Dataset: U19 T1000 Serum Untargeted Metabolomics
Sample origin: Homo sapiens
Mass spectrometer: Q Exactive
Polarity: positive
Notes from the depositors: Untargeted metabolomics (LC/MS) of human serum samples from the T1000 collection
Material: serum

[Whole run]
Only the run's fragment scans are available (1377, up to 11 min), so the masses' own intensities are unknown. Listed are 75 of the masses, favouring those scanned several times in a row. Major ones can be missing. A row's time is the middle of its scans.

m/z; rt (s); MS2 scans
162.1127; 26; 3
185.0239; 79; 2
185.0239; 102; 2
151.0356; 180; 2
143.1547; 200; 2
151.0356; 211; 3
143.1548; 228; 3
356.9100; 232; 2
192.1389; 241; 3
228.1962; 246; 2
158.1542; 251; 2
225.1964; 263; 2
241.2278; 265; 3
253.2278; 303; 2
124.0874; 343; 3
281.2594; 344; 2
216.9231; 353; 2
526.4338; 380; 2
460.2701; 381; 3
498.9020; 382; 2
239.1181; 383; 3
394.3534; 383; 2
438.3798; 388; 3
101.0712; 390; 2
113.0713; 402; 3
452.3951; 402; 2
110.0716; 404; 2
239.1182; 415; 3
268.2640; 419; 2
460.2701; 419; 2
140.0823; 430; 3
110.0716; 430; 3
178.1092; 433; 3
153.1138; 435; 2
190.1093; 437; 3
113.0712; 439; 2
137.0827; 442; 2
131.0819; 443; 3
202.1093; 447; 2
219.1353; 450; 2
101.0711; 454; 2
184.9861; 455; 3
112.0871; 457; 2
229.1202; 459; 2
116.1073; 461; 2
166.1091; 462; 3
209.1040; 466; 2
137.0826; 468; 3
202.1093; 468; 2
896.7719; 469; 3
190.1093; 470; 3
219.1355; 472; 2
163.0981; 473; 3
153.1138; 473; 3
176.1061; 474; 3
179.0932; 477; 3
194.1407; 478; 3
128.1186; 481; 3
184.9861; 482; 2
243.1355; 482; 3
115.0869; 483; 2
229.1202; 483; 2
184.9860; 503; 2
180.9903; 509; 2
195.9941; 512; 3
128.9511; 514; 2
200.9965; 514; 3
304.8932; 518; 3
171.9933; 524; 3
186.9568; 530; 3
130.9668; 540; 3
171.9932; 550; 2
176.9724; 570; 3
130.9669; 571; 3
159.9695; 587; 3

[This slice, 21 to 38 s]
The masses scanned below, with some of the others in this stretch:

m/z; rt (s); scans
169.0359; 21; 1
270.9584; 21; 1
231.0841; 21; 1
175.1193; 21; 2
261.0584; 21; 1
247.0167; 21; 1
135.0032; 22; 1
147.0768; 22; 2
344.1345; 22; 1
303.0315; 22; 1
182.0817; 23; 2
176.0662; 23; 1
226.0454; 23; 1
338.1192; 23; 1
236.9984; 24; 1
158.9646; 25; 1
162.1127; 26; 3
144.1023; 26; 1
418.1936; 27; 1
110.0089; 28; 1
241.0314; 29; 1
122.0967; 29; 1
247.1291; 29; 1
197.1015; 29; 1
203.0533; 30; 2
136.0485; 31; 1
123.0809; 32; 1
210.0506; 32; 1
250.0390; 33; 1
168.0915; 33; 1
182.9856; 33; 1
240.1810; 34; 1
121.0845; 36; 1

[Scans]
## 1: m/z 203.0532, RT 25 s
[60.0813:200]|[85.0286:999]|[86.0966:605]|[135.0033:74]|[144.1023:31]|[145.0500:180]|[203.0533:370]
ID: No confident match or formula.

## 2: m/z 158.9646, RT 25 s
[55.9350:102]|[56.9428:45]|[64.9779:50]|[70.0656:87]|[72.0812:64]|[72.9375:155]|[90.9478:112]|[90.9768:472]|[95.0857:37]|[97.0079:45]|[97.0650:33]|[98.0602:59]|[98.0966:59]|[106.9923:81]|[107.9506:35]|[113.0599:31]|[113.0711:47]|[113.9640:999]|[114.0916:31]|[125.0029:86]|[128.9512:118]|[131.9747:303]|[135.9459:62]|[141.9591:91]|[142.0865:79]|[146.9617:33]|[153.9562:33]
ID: Likely salt cluster ion. Estimated probability 0.80.

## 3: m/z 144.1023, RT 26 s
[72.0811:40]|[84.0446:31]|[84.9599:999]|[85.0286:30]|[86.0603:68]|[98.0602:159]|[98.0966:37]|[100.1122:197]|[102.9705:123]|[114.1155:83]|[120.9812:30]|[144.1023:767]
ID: Losses from the precursor: CO2 to 100.1122, C2H6O to 98.0602. Tentative composition C7H14NO2+.

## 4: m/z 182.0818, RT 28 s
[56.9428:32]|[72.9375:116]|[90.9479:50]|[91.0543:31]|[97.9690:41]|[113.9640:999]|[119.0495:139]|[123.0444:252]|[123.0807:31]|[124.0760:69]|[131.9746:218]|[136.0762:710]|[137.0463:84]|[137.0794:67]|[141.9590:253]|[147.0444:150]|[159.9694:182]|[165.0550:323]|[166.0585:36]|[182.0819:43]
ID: Losses from the precursor: NH3 to 165.0550, H2O + NH3 to 147.0444, CH2O2 to 136.0762. Ion formula C9H12NO3+; adduct and structure open. Much of the strong signal is not assigned to this ion.

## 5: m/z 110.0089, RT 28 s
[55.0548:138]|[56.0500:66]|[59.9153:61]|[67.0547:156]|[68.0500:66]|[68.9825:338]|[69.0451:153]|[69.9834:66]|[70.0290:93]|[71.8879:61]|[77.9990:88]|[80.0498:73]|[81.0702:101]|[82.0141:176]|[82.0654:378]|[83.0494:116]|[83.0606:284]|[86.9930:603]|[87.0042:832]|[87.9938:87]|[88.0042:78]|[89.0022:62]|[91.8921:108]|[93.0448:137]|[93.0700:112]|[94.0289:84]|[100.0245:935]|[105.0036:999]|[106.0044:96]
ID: Likely magnesium adduct ion: MgC3H4NO2+. Estimated probability 0.96.

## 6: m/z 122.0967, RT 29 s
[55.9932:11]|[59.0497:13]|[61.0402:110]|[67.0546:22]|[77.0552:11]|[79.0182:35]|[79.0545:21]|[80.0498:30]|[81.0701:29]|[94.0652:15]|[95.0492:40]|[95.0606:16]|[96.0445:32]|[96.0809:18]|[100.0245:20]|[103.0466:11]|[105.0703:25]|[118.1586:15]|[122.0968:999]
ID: Losses from the precursor: NH3 to 105.0703, C2H4 to 94.0652, C3H6 to 80.0498. Ion formula C8H12N+; adduct and structure open. This scan alone may not settle the call.

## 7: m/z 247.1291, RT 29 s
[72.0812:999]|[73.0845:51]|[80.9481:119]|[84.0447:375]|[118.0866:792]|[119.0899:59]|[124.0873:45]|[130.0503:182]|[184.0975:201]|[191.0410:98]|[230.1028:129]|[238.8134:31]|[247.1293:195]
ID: Losses from the precursor: NH3 to 230.1028, C5H7NO3 to 118.0866. [M+H]+ of C10H18N2O5; best candidate, uncertain: gamma-glutamylvaline, CC(C)C(NC(=O)CCC(N)C(=O)O)C(=O)O. Estimated probability 0.69.
Ranked candidates for C10H18N2O5 [M+H]+: gamma-glutamylvaline, CC(C)C(NC(=O)CCC(N)C(=O)O)C(=O)O, p=69%; 2-amino-5-[[(1S)-1-carboxybutyl]amino]-5-oxopentanoic acid, CCCC(NC(=O)CCC(N)C(=O)O)C(=O)O, p=4%; not listed, p=27%

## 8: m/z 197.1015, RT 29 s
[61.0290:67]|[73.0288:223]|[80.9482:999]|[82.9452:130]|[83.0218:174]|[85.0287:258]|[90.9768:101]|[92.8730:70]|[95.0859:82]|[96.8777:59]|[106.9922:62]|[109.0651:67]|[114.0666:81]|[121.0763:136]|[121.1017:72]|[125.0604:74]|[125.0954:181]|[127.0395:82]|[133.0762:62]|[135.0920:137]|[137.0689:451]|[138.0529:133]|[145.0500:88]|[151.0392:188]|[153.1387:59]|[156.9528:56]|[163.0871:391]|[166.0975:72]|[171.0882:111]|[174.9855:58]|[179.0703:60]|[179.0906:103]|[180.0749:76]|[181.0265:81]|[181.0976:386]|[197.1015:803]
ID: Losses from the precursor: H2O to 179.0906. Ion formula C6H14N4NaO2+; adduct and structure open. This ion alone may not settle the call.

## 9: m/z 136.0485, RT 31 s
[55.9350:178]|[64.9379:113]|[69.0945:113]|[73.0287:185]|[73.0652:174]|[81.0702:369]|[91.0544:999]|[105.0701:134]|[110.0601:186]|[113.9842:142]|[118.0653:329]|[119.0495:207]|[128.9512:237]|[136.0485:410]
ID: Tentative composition C4H7N3NaO+. This ion alone may not settle the call.

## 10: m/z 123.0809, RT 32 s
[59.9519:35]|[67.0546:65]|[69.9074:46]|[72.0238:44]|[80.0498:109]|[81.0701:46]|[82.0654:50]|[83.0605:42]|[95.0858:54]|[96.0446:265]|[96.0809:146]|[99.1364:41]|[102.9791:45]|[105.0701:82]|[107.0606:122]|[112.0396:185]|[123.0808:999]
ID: Losses from the precursor: H2O to 105.0701, CO to 95.0858, C2H2O to 81.0701. Fragment formulas: 105.0701 C8H9+, 95.0858 C7H11+, 67.0546 C5H7+. Likely formula C8H10O ([M+H]+, ion C8H11O+).

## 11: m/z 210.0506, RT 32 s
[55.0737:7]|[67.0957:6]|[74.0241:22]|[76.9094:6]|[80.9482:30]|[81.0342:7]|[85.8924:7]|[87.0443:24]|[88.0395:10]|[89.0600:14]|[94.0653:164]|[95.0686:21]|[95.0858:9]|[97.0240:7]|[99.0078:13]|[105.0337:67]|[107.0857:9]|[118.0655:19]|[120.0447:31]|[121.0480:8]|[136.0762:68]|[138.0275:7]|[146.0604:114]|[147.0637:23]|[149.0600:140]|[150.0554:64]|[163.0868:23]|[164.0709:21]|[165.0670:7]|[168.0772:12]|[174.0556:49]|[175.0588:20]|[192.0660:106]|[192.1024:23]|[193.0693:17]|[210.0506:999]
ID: Small ions: 99.0078 C4H3O3+, 89.0600 C4H9O2+, 88.0395 C3H6NO2+, 87.0443 C4H7O2+, 74.0241 C2H4NO2+.

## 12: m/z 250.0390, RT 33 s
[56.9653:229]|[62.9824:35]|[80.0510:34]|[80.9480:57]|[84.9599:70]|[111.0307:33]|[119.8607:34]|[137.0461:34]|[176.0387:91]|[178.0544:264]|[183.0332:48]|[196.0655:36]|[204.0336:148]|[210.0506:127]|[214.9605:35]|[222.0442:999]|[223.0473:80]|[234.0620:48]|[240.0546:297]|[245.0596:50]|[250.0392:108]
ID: Likely calcium adduct ion: CaC10H12NO4+. Estimated probability 0.67.

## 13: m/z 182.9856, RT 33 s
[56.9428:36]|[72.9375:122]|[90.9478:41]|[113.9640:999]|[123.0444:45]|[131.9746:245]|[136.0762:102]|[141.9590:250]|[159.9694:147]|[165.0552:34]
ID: Likely inorganic or metal-containing ion. Estimated probability 0.80.

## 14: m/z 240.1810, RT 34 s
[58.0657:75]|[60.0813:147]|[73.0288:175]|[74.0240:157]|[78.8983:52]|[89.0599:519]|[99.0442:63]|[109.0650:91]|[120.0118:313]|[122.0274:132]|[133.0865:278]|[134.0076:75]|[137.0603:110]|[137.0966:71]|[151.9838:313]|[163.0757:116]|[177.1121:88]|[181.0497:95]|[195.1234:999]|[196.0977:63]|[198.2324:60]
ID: Losses from the precursor: C2H7N to 195.1234. Tentative composition C10H26NO5+. Estimated probability 0.50.
Ranked candidates for C10H22O5 [M+NH4]+: 3,6,9,12-Tetraoxatetradecan-1-ol, CCOCCOCCOCCOCCO, p=41%; not listed, p=59%

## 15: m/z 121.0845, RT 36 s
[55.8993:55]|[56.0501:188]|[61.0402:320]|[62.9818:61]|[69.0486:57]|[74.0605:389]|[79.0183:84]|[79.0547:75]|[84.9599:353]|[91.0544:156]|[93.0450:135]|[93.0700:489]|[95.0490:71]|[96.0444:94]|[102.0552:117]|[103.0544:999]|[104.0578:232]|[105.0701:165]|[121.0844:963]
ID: Tentative composition C8H10N+. What was isolated is the M+1 isotope of that ion. Estimated probability 0.67.

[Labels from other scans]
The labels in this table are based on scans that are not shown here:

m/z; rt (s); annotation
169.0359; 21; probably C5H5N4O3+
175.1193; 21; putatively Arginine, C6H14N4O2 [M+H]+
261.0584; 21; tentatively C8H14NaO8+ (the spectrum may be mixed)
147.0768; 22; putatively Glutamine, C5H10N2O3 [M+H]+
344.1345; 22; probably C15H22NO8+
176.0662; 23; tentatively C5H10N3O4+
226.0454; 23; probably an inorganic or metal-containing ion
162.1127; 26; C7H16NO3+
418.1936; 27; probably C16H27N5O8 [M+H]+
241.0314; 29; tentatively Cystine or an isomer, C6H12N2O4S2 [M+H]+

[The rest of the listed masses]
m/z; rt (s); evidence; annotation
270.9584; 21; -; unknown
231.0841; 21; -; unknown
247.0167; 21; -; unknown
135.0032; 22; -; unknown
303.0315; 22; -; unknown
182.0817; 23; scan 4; probably C9H12NO3+ (the spectrum may be mixed)
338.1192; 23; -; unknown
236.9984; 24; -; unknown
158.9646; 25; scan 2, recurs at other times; probably a salt cluster ion (perhaps background, or a peak's tail)
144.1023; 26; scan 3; tentatively C7H14NO2+
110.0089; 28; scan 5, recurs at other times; probably a magnesium adduct ion (perhaps background, or a peak's tail)
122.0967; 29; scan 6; probably C8H12N+
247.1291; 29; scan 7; tentatively gamma-glutamylvaline, C10H18N2O5 [M+H]+
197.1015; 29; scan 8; probably C6H14N4NaO2+
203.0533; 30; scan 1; unknown
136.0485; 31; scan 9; tentatively C4H7N3NaO+
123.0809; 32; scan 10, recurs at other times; probably C8H10O [M+H]+ (perhaps background, or a peak's tail)
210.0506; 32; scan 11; unknown
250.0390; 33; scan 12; probably a calcium adduct ion
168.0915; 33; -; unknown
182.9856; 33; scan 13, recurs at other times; probably an inorganic or metal-containing ion (perhaps background, or a peak's tail)
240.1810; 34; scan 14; tentatively C10H26NO5+
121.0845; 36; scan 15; perhaps an isotope peak of C8H10N+